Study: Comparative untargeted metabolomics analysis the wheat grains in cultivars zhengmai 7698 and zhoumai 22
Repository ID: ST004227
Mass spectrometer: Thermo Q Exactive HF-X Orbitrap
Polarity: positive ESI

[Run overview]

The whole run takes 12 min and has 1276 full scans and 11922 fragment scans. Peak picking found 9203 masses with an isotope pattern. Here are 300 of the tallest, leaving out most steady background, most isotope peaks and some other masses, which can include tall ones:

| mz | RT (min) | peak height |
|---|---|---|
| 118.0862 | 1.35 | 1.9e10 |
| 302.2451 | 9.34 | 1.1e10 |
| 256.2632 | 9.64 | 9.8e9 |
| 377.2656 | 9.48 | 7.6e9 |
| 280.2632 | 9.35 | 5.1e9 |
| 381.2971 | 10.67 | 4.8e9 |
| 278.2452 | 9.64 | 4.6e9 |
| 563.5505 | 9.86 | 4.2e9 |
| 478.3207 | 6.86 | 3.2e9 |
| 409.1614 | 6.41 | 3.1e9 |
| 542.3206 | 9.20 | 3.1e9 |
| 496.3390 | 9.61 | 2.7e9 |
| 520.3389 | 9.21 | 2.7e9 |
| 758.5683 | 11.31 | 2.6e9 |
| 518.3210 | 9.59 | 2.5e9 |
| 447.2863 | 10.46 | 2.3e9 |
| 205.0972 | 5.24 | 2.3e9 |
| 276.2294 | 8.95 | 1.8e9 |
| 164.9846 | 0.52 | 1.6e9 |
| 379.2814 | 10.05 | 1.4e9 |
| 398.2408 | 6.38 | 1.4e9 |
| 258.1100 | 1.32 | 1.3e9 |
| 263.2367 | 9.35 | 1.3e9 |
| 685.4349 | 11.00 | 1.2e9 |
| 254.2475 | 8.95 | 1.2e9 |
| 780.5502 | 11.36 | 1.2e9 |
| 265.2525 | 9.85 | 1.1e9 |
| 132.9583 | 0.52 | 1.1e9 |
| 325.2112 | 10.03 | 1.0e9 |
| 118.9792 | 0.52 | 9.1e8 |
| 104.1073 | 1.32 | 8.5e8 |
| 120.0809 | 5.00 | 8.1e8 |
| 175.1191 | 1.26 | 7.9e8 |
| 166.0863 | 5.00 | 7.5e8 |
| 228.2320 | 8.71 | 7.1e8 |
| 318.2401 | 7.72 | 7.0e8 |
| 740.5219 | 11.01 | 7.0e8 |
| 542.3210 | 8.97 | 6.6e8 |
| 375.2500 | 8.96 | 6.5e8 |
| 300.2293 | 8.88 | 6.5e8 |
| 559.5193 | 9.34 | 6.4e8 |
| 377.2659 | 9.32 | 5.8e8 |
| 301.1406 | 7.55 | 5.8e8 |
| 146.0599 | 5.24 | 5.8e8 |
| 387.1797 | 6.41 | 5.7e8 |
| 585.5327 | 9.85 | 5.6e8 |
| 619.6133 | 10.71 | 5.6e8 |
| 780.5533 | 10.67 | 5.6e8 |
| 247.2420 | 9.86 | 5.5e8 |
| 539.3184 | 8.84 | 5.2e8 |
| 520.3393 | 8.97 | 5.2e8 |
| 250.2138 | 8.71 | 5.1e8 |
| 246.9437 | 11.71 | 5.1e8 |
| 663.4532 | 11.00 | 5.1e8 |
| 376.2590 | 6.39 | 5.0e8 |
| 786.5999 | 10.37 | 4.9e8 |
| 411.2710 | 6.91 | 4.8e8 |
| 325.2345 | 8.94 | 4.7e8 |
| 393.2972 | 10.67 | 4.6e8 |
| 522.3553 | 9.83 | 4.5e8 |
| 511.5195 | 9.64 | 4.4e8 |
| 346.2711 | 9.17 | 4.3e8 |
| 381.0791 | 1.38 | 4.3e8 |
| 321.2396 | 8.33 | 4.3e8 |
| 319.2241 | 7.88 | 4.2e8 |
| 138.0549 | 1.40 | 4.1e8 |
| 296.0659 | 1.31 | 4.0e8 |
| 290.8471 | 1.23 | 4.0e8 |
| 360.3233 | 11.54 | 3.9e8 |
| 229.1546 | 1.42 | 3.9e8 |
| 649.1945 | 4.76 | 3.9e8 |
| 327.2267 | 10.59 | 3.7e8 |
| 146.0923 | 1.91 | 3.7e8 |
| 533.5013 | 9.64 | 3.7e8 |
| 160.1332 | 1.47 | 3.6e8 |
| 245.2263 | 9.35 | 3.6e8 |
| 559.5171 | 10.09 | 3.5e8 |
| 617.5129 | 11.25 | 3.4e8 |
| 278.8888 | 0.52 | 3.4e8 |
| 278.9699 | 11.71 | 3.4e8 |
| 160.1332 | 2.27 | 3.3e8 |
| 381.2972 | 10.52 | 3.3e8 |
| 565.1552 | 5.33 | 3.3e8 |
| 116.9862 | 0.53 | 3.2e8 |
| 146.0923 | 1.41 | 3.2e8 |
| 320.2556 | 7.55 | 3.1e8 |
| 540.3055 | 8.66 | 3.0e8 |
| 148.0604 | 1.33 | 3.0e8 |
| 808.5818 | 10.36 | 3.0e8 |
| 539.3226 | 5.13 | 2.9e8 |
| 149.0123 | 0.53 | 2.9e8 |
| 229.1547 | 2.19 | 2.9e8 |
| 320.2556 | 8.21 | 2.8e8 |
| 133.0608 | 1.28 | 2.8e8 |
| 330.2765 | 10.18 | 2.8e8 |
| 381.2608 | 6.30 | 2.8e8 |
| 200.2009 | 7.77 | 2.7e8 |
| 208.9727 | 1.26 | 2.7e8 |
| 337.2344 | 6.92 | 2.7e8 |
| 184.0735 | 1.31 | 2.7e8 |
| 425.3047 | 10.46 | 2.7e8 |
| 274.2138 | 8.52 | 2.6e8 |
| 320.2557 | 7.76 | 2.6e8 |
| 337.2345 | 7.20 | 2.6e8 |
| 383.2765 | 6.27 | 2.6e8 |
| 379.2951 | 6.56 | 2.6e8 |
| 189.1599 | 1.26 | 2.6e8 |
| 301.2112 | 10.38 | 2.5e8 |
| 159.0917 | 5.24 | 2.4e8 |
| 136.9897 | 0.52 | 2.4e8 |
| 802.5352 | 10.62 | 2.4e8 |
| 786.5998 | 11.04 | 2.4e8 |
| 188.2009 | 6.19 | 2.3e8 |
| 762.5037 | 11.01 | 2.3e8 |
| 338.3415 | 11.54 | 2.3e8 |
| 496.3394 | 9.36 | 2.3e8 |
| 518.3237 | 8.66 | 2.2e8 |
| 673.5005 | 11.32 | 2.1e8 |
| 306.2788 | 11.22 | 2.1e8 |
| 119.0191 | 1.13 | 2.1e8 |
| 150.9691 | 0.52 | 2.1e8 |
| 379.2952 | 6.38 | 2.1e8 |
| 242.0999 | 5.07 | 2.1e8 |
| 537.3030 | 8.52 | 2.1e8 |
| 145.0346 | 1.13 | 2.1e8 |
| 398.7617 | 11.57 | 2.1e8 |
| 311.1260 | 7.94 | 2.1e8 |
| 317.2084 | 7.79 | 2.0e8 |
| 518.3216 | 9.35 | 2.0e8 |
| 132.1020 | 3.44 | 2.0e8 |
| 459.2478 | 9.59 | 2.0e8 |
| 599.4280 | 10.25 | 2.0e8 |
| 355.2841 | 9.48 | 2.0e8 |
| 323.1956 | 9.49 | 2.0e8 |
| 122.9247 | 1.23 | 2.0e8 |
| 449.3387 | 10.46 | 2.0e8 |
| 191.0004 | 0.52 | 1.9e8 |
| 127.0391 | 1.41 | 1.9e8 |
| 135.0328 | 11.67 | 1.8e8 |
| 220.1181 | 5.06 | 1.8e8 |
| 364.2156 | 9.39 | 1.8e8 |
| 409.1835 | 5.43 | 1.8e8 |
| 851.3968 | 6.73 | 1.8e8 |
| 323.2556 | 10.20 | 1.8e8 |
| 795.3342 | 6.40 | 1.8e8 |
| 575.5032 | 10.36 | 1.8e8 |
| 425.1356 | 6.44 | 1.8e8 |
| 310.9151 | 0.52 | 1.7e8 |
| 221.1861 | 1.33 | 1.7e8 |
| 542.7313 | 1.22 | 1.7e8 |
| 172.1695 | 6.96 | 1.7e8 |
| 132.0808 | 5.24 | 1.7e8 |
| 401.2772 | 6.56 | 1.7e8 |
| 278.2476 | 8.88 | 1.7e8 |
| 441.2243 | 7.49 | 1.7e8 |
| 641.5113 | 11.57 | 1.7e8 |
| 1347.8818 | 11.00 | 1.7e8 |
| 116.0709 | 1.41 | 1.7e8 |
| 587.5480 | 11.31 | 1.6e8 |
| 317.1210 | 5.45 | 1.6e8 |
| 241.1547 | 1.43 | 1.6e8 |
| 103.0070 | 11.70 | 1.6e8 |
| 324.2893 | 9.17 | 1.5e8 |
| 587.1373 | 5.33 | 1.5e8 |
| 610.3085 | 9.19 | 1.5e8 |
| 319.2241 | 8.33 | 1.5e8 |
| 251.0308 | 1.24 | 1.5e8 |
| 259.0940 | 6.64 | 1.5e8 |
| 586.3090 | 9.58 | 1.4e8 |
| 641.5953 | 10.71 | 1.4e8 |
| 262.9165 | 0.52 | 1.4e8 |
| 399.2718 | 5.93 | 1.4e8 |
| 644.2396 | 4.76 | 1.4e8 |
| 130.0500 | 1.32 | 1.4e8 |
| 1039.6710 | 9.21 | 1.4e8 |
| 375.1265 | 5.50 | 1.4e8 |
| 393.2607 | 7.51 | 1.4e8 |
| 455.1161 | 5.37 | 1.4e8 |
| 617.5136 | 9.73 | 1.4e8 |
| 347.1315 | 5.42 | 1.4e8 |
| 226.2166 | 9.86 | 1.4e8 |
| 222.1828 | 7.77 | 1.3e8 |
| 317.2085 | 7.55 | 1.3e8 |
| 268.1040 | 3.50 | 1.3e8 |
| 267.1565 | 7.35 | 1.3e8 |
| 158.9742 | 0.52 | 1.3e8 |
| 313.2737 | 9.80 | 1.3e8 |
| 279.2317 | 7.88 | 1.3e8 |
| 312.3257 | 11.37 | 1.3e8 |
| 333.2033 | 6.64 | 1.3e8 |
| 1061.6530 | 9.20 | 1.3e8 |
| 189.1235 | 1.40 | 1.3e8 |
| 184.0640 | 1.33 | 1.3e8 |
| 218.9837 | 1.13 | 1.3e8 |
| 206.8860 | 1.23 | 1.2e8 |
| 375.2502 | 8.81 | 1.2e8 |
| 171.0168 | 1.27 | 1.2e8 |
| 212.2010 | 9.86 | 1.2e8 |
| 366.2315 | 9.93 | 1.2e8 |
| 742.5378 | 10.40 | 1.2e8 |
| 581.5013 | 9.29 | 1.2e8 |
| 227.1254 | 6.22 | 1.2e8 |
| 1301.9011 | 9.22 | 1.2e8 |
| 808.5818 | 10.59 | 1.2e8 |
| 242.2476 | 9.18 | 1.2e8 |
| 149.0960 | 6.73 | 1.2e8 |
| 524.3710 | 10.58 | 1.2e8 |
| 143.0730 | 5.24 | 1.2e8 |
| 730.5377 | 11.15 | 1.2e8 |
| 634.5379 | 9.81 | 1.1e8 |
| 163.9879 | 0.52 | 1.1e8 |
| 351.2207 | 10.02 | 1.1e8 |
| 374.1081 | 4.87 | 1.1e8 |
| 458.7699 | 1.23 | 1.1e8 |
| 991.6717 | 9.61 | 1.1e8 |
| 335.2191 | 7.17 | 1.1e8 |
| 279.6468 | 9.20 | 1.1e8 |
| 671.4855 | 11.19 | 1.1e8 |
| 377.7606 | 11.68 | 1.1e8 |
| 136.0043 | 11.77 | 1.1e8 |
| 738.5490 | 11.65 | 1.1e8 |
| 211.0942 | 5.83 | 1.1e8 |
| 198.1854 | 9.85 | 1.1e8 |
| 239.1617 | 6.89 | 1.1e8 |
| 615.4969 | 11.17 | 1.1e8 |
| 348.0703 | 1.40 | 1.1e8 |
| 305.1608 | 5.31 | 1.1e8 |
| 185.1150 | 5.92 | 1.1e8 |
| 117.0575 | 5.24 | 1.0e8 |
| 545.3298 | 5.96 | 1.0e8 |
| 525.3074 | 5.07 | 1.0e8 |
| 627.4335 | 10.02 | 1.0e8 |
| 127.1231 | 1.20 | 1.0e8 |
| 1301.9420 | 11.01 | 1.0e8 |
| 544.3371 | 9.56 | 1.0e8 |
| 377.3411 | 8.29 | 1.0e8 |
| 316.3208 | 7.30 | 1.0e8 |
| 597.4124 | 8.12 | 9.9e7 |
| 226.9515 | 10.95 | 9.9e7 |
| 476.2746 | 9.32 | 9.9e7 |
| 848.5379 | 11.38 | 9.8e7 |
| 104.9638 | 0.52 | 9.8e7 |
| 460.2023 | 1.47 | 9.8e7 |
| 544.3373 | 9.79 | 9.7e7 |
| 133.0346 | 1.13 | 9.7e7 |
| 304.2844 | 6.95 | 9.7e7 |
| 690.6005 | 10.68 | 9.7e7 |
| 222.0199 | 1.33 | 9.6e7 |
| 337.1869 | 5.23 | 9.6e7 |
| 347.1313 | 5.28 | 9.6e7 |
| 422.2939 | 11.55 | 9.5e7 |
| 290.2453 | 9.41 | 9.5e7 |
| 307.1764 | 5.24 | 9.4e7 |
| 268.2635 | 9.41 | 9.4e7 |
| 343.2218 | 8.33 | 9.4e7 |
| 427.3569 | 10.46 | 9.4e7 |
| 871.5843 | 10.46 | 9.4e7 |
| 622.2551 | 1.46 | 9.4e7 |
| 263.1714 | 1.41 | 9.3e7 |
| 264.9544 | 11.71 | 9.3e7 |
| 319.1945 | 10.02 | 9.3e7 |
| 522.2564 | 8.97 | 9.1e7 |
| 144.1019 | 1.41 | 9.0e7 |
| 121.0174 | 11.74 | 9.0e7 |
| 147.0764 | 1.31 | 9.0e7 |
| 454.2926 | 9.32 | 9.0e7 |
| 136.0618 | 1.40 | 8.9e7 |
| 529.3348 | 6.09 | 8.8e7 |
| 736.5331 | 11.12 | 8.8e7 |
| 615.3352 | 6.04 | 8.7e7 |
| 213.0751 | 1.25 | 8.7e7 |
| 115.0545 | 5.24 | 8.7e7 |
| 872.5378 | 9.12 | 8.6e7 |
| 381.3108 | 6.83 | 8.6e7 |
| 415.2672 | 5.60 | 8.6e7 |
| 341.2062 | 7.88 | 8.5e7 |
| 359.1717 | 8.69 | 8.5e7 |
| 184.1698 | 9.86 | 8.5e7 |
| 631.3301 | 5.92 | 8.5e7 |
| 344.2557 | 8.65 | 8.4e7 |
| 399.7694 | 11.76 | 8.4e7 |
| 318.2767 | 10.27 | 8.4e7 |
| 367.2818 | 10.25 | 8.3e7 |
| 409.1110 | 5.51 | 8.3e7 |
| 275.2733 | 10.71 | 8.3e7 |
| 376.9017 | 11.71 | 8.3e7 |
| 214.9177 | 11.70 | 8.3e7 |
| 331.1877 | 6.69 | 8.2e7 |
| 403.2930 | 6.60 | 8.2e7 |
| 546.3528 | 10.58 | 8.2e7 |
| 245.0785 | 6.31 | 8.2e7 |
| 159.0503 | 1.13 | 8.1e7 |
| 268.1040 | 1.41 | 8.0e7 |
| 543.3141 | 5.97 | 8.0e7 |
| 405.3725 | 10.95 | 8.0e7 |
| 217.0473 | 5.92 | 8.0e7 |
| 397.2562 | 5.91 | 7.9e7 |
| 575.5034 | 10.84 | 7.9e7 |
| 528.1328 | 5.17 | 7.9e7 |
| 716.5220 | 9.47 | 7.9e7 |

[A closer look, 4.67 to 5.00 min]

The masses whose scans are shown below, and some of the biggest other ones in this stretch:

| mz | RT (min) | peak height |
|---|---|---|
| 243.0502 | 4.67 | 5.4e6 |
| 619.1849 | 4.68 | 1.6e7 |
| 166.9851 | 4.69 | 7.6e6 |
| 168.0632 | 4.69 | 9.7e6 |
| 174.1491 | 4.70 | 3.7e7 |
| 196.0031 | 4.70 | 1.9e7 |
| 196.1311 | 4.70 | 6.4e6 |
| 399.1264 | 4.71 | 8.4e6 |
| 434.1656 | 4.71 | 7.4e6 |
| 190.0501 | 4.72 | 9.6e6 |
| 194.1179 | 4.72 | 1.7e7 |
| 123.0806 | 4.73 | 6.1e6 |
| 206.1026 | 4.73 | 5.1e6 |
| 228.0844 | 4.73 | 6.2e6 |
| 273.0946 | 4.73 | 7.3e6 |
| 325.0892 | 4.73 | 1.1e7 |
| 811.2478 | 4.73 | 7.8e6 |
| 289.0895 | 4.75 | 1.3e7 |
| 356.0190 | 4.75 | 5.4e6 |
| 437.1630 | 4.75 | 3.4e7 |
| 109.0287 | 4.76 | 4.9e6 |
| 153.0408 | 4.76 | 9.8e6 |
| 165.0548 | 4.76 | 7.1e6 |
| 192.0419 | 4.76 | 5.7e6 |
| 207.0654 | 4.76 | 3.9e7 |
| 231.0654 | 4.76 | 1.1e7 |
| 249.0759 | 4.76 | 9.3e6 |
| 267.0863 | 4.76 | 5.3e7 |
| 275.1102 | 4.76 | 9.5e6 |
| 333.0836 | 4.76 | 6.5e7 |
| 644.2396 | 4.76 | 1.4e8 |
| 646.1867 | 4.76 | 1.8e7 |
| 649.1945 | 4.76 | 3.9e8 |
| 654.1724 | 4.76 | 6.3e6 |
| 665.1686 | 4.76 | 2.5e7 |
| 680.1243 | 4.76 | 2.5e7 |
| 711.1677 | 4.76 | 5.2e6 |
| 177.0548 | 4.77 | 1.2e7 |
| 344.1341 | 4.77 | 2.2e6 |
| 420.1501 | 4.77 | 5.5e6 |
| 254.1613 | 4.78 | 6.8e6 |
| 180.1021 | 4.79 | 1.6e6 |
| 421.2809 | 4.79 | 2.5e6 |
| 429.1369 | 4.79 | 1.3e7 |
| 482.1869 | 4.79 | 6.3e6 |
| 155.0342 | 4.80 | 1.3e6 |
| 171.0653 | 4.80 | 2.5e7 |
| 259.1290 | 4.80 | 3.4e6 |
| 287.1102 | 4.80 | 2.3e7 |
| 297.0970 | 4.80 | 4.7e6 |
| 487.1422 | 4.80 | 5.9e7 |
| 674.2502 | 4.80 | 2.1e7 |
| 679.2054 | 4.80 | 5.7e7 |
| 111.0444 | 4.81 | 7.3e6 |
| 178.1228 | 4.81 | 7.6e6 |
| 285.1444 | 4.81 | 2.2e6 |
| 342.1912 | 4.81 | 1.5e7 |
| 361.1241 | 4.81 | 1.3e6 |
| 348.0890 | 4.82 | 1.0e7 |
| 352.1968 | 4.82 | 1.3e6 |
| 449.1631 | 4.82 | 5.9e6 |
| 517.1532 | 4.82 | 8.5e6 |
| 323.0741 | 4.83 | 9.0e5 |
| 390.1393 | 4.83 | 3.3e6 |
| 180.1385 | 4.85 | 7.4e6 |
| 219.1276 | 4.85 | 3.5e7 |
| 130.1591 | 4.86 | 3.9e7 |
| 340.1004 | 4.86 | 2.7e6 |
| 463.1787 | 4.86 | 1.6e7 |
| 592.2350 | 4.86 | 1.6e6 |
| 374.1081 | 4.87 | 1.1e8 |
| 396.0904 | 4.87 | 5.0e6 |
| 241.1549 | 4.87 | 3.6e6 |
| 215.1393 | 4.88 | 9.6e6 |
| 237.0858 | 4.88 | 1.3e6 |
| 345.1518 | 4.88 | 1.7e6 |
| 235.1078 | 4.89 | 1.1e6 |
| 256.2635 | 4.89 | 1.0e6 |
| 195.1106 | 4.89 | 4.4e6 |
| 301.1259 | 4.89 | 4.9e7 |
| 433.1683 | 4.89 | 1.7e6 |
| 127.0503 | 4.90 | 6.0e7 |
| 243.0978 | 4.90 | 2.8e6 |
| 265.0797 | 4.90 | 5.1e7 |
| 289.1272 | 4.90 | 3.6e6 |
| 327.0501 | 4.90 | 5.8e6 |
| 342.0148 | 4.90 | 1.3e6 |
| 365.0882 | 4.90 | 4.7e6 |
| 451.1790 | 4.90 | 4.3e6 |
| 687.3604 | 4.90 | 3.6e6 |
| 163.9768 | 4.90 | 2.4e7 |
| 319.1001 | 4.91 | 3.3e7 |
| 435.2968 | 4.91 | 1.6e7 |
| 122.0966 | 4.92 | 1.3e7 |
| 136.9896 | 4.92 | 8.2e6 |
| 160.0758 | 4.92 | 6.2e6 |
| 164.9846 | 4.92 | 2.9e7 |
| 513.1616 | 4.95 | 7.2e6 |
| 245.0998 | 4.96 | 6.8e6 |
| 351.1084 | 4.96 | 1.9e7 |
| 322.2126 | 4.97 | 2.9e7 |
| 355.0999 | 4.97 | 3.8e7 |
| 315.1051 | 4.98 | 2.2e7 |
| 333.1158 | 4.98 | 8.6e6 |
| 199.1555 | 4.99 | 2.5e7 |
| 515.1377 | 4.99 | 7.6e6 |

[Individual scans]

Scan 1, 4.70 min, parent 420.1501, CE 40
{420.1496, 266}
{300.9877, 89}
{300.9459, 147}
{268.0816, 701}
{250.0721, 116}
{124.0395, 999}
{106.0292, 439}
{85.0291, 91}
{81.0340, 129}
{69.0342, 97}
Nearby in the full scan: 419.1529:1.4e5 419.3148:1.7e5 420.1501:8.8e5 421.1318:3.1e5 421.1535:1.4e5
Likely formula C17H25NO11 ([M+H]+, ion C17H26NO11+). Likely class: Fatty Acyls.
Fragment ions:
- 420.1496: C17H26NO11+ (precursor)
- 268.0816: C12H14NO6+
- 124.0395: C6H6NO2+
- 106.0292: C6H4NO+
- 85.0291: C4H5O2+
- 81.0340: C5H5O+
- 69.0342: C4H5O+
Ranked candidates for C17H25NO11 [M+H]+:
- O=C(OCC1OC(OCC(O)C(O)C(O)CO)C(O)C(O)C1O)c1cccnc1 (in silico) 16%
- O=C(OCC1OC(OC(C(O)CO)C(O)CO)C(O)C(O)C1O)c1cccnc1 (in silico) 3%
- O=C(OCC1OC(OC(CO)C(O)C(O)CO)C(O)C(O)C1O)c1cccnc1 (in silico) 3%
- not listed 78%

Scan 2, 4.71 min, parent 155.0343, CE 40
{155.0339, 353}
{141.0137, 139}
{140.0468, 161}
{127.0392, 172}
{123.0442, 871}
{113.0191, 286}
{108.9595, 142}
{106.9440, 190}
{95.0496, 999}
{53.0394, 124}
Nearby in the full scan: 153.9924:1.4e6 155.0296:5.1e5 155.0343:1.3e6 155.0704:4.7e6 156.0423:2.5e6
Likely formula C7H6O4 ([M+H]+, ion C7H7O4+). The spectrum may be mixed.

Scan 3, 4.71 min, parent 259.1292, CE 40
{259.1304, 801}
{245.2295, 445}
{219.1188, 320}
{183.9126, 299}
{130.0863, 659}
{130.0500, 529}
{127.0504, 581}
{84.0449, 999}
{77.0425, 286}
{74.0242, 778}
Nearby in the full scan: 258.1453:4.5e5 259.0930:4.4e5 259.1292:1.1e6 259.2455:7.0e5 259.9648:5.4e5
Likely formula C11H18N2O5 ([M+H]+, ion C11H19N2O5+). Likely class: Carboxylic acids and derivatives. The spectrum may be mixed.
Fragment ions:
- 259.1304: C11H19N2O5+ (precursor)
- 130.0863: C6H12NO2+
- 130.0500: C5H8NO3+
- 127.0504: C5H7N2O2+
- 84.0449: C4H6NO+
- 74.0242: C2H4NO2+

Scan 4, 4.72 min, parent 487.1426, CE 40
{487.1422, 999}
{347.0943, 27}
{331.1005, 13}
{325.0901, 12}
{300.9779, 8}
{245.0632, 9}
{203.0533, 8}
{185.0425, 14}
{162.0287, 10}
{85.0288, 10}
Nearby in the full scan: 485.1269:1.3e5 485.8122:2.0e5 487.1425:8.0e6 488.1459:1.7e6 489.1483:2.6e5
Likely formula C19H28O13 ([M+Na]+, ion C19H28NaO13+).
Fragment ions:
- 487.1422: C19H28NaO13+ (precursor)
- 331.1005: C12H20NaO9+
- 325.0901: C13H18NaO8+
- 245.0632: C8H14NaO7+
- 203.0533: C6H12NaO6+
- 185.0425: C6H10NaO5+
- 162.0287: C7H7NaO3+•
- 85.0288: C4H5O2+

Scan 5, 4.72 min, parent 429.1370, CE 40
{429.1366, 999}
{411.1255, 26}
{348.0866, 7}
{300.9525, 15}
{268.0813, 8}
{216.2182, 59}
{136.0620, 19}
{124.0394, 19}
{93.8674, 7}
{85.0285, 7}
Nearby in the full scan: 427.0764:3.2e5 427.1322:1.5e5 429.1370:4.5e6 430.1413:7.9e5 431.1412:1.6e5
Fragments with one fitting formula: 136.0620 C5H6N5+, 124.0394 C6H6NO2+, 85.0285 C4H5O2+. Possible markers: 136.0620 (protonated adenine).

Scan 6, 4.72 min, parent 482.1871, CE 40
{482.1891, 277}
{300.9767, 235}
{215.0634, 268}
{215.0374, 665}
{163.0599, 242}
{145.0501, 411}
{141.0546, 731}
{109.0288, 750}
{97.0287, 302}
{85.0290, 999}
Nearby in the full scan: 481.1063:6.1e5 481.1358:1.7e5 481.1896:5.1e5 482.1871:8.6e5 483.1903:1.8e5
Elutes with scan 4, and the two masses fit one molecule, C19H28O13, as [M+Na]+ there and [M+NH4]+ here. So this ion is probably C19H32NO13+.
Fragment ions:
- 482.1891: C19H32NO13+ (precursor)
- 163.0599: C6H11O5+
- 145.0501: C6H9O4+
- 141.0546: C7H9O3+
- 109.0288: C6H5O2+
- 97.0287: C5H5O2+
- 85.0290: C4H5O2+

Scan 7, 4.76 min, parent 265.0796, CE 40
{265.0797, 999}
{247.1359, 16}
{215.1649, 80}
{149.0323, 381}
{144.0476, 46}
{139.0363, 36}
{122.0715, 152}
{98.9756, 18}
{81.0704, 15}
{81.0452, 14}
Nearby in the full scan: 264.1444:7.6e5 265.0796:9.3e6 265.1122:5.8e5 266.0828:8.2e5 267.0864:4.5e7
Likely Thymidine, Cc1cn(C2CC(O)C(CO)O2)c(=O)[nH]c1=O (C10H14N2O5, [M+Na]+). Likely class: Pyrimidine nucleosides.
Fragment ions:
- 265.0797: C10H14N2NaO5+ (precursor)
- 149.0323: C5H6N2NaO2+
Ranked candidates for C10H14N2O5 [M+Na]+:
- Thymidine, Cc1cn(C2CC(O)C(CO)O2)c(=O)[nH]c1=O 73%
- not listed 27%

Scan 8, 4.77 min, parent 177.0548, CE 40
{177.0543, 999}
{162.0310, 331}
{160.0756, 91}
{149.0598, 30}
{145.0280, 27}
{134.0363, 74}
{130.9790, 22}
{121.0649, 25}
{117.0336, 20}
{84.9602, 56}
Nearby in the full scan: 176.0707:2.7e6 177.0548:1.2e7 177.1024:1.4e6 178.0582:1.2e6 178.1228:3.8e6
The ion is C10H9O3+.
Fragment ions:
- 177.0543: C10H9O3+ (precursor)
- 162.0310: C9H6O3+•
- 149.0598: C9H9O2+ (CO lost)
- 145.0280: C9H5O2+ (CH4O lost)
- 134.0363: C8H6O2+•
- 121.0649: C8H9O+ (C2O2 lost)
- 117.0336: C8H5O+ (C2H4O2 lost)

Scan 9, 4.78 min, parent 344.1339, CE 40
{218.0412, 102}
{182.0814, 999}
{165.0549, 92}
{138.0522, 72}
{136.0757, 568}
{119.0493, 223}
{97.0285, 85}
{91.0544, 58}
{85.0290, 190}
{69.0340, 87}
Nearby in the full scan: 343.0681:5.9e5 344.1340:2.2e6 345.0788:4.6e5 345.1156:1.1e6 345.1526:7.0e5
Likely formula C15H21NO8 ([M+H]+, ion C15H22NO8+). Likely class: Carboxylic acids and derivatives.
Fragment ions:
- 182.0814: C9H12NO3+
- 165.0549: C9H9O3+
- 136.0757: C8H10NO+
- 119.0493: C8H7O+
- 97.0285: C5H5O2+
- 91.0544: C7H7+
- 85.0290: C4H5O2+
- 69.0340: C4H5O+
Ranked candidates for C15H21NO8 [M+H]+:
- beta-Glucopyranosyl-O-tyrosine, NC(Cc1ccc(OC2OC(CO)C(O)C(O)C2O)cc1)C(=O)O 27%
- O=C(O)C(Cc1ccc(O)cc1)NC1OC(CO)C(O)C(O)C1O 24%
- not listed 49%

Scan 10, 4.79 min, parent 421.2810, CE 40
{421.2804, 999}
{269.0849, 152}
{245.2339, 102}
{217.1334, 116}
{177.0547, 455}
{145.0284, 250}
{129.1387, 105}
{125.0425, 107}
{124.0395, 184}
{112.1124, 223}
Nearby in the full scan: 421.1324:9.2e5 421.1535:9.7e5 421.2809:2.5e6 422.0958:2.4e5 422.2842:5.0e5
Likely formula C22H36N4O4 ([M+H]+, ion C22H37N4O4+).
Fragment ions:
- 421.2804: C22H37N4O4+ (precursor)
- 245.2339: C12H29N4O+
- 217.1334: C13H17N2O+
- 177.0547: C10H9O3+
- 145.0284: C9H5O2+
- 129.1387: C7H17N2+
- 124.0395: C6H6NO2+
- 112.1124: C7H14N+
Ranked candidates for C22H36N4O4 [M+H]+:
- COc1cc(C=CC(=O)N(CCCN)CCCCNCCCNC(C)=O)ccc1O (in silico) 6%
- COc1cc(C=CC(=O)NCCCNCCCCNCCCNC(C)=O)ccc1O (in silico) 5%
- not listed 89%

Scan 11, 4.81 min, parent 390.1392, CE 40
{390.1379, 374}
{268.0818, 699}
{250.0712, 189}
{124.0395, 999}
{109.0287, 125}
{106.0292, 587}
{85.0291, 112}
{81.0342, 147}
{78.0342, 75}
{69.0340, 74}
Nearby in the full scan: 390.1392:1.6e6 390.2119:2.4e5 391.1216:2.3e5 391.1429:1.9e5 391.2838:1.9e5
The ion is C16H24NO10+.
Fragment ions:
- 390.1379: C16H24NO10+ (precursor)
- 268.0818: C12H14NO6+
- 124.0395: C6H6NO2+
- 109.0287: C6H5O2+
- 106.0292: C6H4NO+
- 85.0291: C4H5O2+
- 81.0342: C5H5O+
- 78.0342: C5H4N+
- 69.0340: C4H5O+

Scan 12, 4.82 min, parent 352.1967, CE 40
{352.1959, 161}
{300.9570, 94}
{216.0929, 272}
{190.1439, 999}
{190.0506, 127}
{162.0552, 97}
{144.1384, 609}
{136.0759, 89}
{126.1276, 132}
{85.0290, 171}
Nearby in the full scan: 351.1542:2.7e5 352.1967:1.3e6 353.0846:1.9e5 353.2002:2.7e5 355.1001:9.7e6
Likely formula C15H29NO8 ([M+H]+, ion C15H30NO8+).
Fragment ions:
- 352.1959: C15H30NO8+ (precursor)
- 190.1439: C9H20NO3+
- 190.0506: C10H8NO3+
- 162.0552: C9H8NO2+
- 144.1384: C8H18NO+
- 136.0759: C8H10NO+
- 126.1276: C8H16N+
- 85.0290: C4H5O2+

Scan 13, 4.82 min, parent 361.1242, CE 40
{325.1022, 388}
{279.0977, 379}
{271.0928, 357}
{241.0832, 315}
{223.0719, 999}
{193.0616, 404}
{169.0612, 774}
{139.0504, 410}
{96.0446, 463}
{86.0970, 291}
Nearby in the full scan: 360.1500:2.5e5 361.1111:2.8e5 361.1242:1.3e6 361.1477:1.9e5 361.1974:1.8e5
Candidate ion formulas, none certain: C14H21N2O9+, score 0.67. The first would be C14H20N2O9 as [M+H]+. If C14H21N2O9+: fragment formulas: 279.0977 C13H15N2O5+, 271.0928 C11H15N2O6+, 241.0832 C10H13N2O5+, 223.0719 C10H11N2O4+, 193.0616 C9H9N2O3+, 169.0612 C7H9N2O3+, 139.0504 C6H7N2O2+, 96.0446 C5H6NO+, 86.0970 C5H12N+.

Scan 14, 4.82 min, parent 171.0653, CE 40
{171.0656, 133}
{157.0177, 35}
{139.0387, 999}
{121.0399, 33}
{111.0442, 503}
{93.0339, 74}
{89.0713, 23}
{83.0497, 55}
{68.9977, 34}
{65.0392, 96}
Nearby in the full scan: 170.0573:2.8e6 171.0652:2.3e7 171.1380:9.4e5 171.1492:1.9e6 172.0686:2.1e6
The ion is C8H11O4+.
Fragment ions:
- 171.0656: C8H11O4+ (precursor)
- 139.0387: C7H7O3+ (CH4O lost)
- 111.0442: C6H7O2+ (C2H4O2 lost)
- 93.0339: C6H5O+ (C2H6O3 lost)
- 83.0497: C5H7O+ (C3H4O3 lost)
- 65.0392: C5H5+

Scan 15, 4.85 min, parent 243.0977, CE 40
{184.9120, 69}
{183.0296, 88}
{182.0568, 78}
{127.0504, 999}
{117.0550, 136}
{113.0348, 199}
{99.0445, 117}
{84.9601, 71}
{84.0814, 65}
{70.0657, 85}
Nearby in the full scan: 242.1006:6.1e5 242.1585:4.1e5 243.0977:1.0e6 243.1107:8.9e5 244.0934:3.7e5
Elutes with scan 7, and together they fit one molecule, C10H14N2O5, as [M+Na]+ there and [M+H]+ here. The ion is then C10H15N2O5+.
Fragment ions:
- 183.0296: C8H7O5+ (C2H8N2 lost)
- 127.0504: C5H7N2O2+
- 117.0550: C5H9O3+
- 113.0348: C4H5N2O2+
- 99.0445: C5H7O2+
- 84.0814: C5H10N+
- 70.0657: C4H8N+
Ranked candidates for C10H14N2O5 [M+H]+:
- Thymidine, Cc1cn(C2CC(O)C(CO)O2)c(=O)[nH]c1=O 9%
- CC(=O)C1=NC(=O)N(C2CC(O)C(CO)O2)C1 3%
- not listed 88%

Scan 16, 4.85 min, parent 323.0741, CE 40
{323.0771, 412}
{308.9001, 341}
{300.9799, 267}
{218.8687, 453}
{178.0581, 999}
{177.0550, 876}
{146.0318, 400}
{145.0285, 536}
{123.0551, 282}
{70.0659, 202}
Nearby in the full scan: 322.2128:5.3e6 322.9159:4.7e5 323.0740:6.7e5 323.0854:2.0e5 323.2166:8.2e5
Fragments with one fitting formula: 70.0659 C4H8N+. Possible markers: 70.0659 (proline immonium). The spectrum may be mixed.

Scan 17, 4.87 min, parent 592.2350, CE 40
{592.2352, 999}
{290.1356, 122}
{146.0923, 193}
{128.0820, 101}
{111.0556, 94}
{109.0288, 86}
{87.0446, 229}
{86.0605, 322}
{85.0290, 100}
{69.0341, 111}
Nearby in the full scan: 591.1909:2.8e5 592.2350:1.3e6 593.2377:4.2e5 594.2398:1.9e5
Likely formula C24H37N3O14 ([M+H]+, ion C24H38N3O14+).
Fragment ions:
- 592.2352: C24H38N3O14+ (precursor)
- 290.1356: C11H20N3O6+
- 146.0923: C5H12N3O2+
- 128.0820: C5H10N3O+
- 111.0556: C5H7N2O+
- 109.0288: C6H5O2+
- 87.0446: C4H7O2+
- 86.0605: C4H8NO+
- 85.0290: C4H5O2+
- 69.0341: C4H5O+

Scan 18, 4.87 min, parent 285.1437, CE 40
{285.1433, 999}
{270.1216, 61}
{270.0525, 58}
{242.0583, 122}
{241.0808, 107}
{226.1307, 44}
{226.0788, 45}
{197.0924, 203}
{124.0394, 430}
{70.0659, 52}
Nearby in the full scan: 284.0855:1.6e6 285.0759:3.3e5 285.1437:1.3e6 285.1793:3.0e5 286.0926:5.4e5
Candidate ion formulas, none certain: C13H21N2O5+, score 0.52. The first would be C13H20N2O5 as [M+H]+. If C13H21N2O5+: fragment formulas: 197.0924 C9H13N2O3+, 124.0394 C6H6NO2+, 70.0659 C4H8N+.

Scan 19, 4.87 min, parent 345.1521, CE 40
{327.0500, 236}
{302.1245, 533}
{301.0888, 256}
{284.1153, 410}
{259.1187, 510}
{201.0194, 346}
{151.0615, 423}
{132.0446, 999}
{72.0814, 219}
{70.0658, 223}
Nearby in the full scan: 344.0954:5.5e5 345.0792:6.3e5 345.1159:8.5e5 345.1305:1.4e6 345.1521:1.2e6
Fragments with one fitting formula: 72.0814 C4H10N+, 70.0658 C4H8N+. Possible markers: 70.0658 (proline immonium). The spectrum may be mixed.

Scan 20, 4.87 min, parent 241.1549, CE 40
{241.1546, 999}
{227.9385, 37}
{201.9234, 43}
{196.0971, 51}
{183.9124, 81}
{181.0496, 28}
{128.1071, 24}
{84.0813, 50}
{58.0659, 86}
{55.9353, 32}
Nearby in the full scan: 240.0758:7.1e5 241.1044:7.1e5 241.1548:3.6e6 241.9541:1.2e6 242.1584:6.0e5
Ion formula probably C12H21N2O3+.

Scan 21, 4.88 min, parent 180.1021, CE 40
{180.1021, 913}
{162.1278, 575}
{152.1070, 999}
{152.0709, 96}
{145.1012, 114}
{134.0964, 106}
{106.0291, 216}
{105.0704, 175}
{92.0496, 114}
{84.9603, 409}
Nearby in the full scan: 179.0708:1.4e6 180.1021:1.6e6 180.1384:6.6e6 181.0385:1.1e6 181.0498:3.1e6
[M+H]+ of C10H13NO2; best candidate, uncertain: fusaric acid, CCCCc1ccc(C(=O)O)nc1. The spectrum may be mixed.
Fragment ions:
- 180.1021: C10H14NO2+ (precursor)
- 152.1070: C9H14NO+ (CO lost)
- 152.0709: C8H10NO2+ (C2H4 lost)
- 134.0964: C9H12N+ (CH2O2 lost)
- 106.0291: C6H4NO+ (C4H10O lost)
- 105.0704: C8H9+ (C2H5NO2 lost)
- 92.0496: C6H6N+ (C4H8O2 lost)
Ranked candidates for C10H13NO2 [M+H]+:
- fusaric acid, CCCCc1ccc(C(=O)O)nc1 65%
- not listed 35%

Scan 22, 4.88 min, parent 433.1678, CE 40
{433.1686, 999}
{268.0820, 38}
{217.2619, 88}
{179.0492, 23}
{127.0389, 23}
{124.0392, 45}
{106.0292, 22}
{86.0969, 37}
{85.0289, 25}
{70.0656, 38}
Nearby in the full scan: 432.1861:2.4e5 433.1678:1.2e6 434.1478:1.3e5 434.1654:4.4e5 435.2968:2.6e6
Fragments with one fitting formula: 86.0969 C5H12N+, 85.0289 C4H5O2+, 70.0656 C4H8N+. Possible markers: 86.0969 (leucine or isoleucine immonium), 70.0656 (proline immonium).

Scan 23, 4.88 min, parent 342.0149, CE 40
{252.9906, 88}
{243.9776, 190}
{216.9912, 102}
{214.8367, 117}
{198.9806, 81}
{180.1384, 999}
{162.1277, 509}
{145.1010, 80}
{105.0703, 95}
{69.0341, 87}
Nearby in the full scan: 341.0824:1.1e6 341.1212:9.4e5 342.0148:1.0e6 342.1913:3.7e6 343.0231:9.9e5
Fragments with one fitting formula: 105.0703 C8H9+, 69.0341 C4H5O+. The spectrum may be mixed.

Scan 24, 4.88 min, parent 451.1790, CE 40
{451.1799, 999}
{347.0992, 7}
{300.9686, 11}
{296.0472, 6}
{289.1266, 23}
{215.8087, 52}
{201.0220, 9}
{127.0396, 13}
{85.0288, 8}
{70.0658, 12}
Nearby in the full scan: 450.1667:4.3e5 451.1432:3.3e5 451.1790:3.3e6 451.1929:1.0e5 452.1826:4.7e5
Losses from the precursor: C6H10O5 to 289.1266. Fragments with one fitting formula: 127.0396 C6H7O3+, 85.0288 C4H5O2+, 70.0658 C4H8N+. Possible markers: 70.0658 (proline immonium).

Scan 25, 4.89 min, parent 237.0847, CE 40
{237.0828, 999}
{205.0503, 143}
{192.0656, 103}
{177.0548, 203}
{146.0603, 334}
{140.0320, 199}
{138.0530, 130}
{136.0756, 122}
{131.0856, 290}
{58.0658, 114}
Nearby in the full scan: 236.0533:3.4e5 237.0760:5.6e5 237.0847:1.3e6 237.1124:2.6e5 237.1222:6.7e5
Fragments with one fitting formula: 58.0658 C3H8N+. The spectrum may be mixed.

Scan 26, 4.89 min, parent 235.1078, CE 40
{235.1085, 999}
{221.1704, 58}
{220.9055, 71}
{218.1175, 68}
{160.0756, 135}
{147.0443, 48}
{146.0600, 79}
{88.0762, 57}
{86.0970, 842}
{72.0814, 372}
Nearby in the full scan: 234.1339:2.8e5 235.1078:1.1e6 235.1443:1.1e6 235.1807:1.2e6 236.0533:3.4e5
Likely formula C12H14N2O3 ([M+H]+, ion C12H15N2O3+). The spectrum may be mixed.

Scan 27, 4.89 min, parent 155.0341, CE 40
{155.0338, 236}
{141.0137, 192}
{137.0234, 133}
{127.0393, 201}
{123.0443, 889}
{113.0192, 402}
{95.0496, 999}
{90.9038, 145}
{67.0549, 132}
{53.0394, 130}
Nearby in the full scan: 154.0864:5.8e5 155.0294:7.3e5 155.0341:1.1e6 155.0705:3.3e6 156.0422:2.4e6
Likely formula C7H6O4 ([M+H]+, ion C7H7O4+). The spectrum may be mixed.

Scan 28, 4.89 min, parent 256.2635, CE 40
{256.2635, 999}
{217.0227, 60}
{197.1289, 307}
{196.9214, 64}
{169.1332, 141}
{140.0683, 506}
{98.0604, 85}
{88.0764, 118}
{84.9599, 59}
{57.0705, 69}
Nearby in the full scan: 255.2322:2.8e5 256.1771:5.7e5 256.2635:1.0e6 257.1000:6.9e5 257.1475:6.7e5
The ion is C16H34NO+. A better scan would help confirm this. The spectrum may be mixed.

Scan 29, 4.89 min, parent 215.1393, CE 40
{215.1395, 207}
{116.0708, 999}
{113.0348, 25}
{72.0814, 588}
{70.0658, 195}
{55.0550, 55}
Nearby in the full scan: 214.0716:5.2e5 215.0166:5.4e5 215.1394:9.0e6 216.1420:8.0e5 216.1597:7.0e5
[M+H]+ of Valylproline (C10H18N2O3); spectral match. CC(C)C(N)C(=O)N1CCCC1C(=O)O. Belongs to Carboxylic acids and derivatives.
Fragment ions:
- 215.1395: C10H19N2O3+ (precursor)
- 116.0708: C5H10NO2+ (piece *N1CCCC1C(=O)O)
- 72.0814: C4H10N+ valine immonium
- 70.0658: C4H8N+ pyrrolinium (proline/pyrrolidine immonium)
- 55.0550: C4H7+

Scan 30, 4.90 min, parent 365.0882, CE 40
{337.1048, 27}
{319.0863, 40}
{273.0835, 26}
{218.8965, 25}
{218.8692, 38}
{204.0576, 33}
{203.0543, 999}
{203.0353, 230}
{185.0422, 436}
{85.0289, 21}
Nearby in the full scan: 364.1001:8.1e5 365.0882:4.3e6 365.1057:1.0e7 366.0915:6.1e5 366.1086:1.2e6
No confident match or formula. The spectrum may be mixed.

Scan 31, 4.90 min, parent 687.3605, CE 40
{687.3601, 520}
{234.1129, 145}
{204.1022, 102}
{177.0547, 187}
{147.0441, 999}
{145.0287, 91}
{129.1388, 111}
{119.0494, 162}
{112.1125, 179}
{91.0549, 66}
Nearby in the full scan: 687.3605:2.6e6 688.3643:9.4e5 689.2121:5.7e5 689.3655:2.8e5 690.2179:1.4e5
Candidate ion formulas, none certain: C35H51N4O10+, score 0.09. Fragments with one fitting formula: 129.1388 C7H17N2+, 112.1125 C7H14N+, 91.0549 C7H7+.

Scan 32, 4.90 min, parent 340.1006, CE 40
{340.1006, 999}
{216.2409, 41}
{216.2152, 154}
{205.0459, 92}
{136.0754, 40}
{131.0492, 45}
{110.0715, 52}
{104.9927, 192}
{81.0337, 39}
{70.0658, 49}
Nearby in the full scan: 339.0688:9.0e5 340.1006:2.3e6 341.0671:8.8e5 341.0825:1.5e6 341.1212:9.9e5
Fragments with one fitting formula: 110.0715 C5H8N3+, 81.0337 C5H5O+, 70.0658 C4H8N+. Possible markers: 110.0715 (histidine immonium), 70.0658 (proline immonium).

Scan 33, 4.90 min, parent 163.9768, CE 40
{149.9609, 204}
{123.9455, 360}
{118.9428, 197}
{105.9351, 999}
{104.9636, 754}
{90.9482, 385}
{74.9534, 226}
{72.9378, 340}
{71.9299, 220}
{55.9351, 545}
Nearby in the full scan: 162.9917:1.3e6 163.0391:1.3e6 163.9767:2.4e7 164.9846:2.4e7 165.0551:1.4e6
Likely inorganic or metal-containing ion.

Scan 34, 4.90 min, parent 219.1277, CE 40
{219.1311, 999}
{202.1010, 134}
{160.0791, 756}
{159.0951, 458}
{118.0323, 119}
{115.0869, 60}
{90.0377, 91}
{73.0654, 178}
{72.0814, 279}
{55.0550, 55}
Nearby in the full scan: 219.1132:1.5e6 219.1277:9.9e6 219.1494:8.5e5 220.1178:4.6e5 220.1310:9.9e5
Candidate ion formulas, none certain: C8H19N4OS+, score 0.39. Losses from the precursor: NH3 to 202.1010. Fragments with one fitting formula: 115.0869 C5H11N2O+, 73.0654 C4H9O+, 72.0814 C4H10N+, 55.0550 C4H7+.

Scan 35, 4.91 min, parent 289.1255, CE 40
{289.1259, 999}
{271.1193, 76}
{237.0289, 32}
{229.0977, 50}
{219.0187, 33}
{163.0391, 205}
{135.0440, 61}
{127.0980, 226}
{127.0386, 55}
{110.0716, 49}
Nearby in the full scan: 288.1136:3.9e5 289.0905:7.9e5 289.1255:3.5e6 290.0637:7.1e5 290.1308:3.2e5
Fragments with one fitting formula: 127.0980 C5H11N4+, 110.0716 C5H8N3+. Possible markers: 110.0716 (histidine immonium).

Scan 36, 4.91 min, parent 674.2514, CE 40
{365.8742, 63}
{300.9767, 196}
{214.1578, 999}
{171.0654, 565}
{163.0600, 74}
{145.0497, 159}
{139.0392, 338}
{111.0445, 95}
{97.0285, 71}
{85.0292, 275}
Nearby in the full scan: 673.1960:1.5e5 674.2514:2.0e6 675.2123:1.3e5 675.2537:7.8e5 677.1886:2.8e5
Ion formula probably C26H44NO19+.
Fragment ions:
- 171.0654: C8H11O4+
- 163.0600: C6H11O5+
- 145.0497: C6H9O4+
- 139.0392: C7H7O3+
- 111.0445: C6H7O2+
- 97.0285: C5H5O2+
- 85.0292: C4H5O2+
Ranked candidates for C26H40O19 [M+NH4]+:
- COc1cc(OC2OC(COC3OC(COC4OC(CO)C(O)C(O)C4O)C(O)C(O)C3O)C(O)C(O)C2O)cc(OC)c1O 13%
- not listed 87%

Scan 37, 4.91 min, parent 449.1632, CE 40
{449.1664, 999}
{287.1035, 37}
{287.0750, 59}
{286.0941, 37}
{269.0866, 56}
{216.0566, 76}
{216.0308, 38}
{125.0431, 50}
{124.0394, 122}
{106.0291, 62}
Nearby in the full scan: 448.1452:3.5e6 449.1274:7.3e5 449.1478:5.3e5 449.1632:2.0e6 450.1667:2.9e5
Fragments with one fitting formula: 124.0394 C6H6NO2+.

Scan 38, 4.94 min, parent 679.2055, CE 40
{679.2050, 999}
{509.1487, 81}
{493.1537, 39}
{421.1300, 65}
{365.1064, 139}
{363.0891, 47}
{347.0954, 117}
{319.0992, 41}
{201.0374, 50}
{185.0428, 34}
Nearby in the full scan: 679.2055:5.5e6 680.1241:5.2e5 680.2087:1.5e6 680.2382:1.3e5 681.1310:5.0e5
Likely formula C26H40O19 ([M+Na]+, ion C26H40NaO19+).
Fragment ions:
- 679.2050: C26H40NaO19+ (precursor)
- 509.1487: C18H30NaO15+
- 493.1537: C18H30NaO14+
- 365.1064: C12H22NaO11+
- 347.0954: C12H20NaO10+
- 201.0374: C6H10NaO6+
- 185.0428: C6H10NaO5+

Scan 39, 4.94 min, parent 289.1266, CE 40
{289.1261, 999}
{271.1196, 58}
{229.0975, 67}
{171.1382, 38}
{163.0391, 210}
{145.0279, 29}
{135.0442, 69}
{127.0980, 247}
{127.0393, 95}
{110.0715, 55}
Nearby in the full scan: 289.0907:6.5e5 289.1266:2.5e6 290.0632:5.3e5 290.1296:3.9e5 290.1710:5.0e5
Fragments with one fitting formula: 127.0980 C5H11N4+, 127.0393 C6H7O3+, 110.0715 C5H8N3+. Possible markers: 110.0715 (histidine immonium).

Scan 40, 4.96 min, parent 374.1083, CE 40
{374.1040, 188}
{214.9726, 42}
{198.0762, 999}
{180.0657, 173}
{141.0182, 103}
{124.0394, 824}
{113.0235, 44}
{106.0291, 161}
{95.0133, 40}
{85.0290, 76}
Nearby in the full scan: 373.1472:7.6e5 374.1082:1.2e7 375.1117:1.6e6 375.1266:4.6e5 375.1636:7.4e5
The ion is C15H20NO10+. Likely class: Organooxygen compounds.
Fragment ions:
- 198.0762: C9H12NO4+
- 180.0657: C9H10NO3+
- 141.0182: C6H5O4+
- 124.0394: C6H6NO2+
- 113.0235: C5H5O3+
- 106.0291: C6H4NO+
- 85.0290: C4H5O2+

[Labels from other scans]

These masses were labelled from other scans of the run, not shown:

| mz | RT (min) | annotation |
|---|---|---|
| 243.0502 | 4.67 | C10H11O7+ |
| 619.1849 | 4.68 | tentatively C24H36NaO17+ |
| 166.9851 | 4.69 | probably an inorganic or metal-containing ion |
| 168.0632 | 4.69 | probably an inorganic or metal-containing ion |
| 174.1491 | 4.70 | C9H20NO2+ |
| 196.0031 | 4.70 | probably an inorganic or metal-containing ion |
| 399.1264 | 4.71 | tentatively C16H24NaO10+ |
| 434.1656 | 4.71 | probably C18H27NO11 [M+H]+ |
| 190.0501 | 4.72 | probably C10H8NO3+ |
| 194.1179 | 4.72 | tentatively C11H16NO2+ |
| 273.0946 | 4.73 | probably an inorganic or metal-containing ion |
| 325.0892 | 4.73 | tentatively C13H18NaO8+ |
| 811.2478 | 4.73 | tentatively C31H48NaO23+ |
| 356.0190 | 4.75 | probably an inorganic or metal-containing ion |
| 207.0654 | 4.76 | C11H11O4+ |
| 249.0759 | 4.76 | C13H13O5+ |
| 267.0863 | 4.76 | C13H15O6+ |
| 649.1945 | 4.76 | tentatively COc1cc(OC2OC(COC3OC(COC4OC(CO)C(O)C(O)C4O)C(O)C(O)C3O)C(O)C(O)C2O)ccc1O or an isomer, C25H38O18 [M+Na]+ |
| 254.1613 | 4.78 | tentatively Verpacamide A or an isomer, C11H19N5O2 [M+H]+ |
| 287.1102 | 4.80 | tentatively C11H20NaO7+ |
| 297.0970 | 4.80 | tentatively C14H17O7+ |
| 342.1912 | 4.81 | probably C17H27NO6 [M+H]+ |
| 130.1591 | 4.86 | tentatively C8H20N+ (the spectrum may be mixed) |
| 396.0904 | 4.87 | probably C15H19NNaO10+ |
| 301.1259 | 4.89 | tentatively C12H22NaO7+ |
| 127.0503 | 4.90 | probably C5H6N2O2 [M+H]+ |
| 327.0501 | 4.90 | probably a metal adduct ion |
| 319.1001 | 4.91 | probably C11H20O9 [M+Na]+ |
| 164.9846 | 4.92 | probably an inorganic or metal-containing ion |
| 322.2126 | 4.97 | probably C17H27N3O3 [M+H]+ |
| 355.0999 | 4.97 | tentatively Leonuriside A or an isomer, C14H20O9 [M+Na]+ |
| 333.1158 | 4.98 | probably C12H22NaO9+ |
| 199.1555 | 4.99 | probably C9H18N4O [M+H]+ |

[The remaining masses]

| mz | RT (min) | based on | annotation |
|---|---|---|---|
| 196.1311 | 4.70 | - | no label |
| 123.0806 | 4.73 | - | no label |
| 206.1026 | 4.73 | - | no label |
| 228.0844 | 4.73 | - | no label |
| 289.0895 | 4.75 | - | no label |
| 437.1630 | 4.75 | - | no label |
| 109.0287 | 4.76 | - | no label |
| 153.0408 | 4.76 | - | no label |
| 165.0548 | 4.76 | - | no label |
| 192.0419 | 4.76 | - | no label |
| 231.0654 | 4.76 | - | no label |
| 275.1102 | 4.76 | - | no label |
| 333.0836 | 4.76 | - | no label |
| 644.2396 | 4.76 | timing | probably [M+NH4]+ of the molecule that gives 649.1945 (C25H38O18) |
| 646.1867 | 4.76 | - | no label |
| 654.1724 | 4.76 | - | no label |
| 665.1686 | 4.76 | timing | probably [M+K]+ of the molecule that gives 649.1945 (C25H38O18) |
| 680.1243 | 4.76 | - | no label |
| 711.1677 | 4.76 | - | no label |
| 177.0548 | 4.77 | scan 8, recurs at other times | C10H9O3+ (perhaps background, or a peak's tail) |
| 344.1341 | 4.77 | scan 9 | probably C15H21NO8 [M+H]+ |
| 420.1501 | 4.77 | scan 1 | probably C17H25NO11 [M+H]+ |
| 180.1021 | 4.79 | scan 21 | tentatively fusaric acid, C10H13NO2 [M+H]+ (the spectrum may be mixed) |
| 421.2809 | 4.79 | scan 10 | probably C22H36N4O4 [M+H]+ |
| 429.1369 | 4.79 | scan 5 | no label |
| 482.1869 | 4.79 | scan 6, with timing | probably [M+NH4]+ of the molecule that gives 487.1422 (C19H28O13) |
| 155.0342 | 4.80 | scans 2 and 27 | probably C7H6O4 [M+H]+ (the spectrum may be mixed) |
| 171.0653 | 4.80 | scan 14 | C8H11O4+ |
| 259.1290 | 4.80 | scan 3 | probably C11H18N2O5 [M+H]+ (the spectrum may be mixed) |
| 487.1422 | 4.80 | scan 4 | probably C19H28O13 [M+Na]+ |
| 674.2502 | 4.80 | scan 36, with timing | probably [M+NH4]+ of the molecule that gives 679.2054 (C26H40O19) |
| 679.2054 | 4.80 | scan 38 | probably C26H40O19 [M+Na]+ |
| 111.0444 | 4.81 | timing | probably an in-source fragment of the molecule that gives 171.0653 (C8H11O4+) |
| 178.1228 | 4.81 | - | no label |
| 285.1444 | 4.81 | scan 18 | no label |
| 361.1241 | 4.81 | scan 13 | no label |
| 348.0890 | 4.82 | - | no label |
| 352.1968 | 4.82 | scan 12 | probably C15H29NO8 [M+H]+ |
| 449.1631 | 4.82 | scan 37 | no label |
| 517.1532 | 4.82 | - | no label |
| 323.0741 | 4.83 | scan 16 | no label |
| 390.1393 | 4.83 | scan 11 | C16H24NO10+ |
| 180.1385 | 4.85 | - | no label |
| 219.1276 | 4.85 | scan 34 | no label |
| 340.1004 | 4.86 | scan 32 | no label |
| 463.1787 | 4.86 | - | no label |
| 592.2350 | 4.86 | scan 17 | probably C24H37N3O14 [M+H]+ |
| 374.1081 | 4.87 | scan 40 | C15H20NO10+ |
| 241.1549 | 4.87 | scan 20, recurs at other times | tentatively C12H21N2O3+ (perhaps background, or a peak's tail) |
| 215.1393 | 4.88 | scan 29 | putatively Valylproline, C10H18N2O3 [M+H]+ |
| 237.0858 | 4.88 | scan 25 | no label |
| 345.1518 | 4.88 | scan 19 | no label |
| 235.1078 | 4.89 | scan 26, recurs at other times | probably C12H14N2O3 [M+H]+ (the spectrum may be mixed) (perhaps background, or a peak's tail) |
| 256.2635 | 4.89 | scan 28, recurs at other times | probably C16H34NO+ (the spectrum may be mixed) (perhaps background, or a peak's tail) |
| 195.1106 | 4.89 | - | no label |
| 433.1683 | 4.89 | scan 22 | no label |
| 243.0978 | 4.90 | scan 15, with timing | probably [M+H]+ of the molecule that gives 265.0797 (likely Thymidine) |
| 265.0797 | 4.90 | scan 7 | likely Thymidine, C10H14N2O5 [M+Na]+ |
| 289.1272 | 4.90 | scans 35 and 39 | no label |
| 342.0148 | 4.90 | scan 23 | no label |
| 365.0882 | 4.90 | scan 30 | no label |
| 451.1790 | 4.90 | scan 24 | no label |
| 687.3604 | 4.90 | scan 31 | no label |
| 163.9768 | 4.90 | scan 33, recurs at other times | probably an inorganic or metal-containing ion (perhaps background, or a peak's tail) |
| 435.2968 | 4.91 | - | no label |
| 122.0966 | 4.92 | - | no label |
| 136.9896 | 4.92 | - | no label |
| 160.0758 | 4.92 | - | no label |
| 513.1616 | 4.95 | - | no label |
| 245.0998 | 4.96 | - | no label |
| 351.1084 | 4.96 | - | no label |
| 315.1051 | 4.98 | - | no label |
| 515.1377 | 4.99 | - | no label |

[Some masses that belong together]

- At 4.76 min, 3 masses probably come from one molecule, tentatively COc1cc(OC2OC(COC3OC(COC4OC(CO)C(O)C(O)C4O)C(O)C(O)C3O)C(O)C(O)C2O)ccc1O or an isomer (C25H38O18): 649.1945 [M+Na]+, 644.2396 [M+NH4]+ and 665.1686 [M+K]+.
- At 4.80 min, 2 masses probably come from one molecule, C19H28O13: 487.1422 [M+Na]+ and 482.1869 [M+NH4]+.
- At 4.80 min, 2 masses probably come from one molecule, C26H40O19: 679.2054 [M+Na]+ and 674.2502 [M+NH4]+.
- At 4.90 min, 2 masses probably come from one molecule, likely Thymidine (C10H14N2O5): 265.0797 [M+Na]+ and 243.0978 [M+H]+.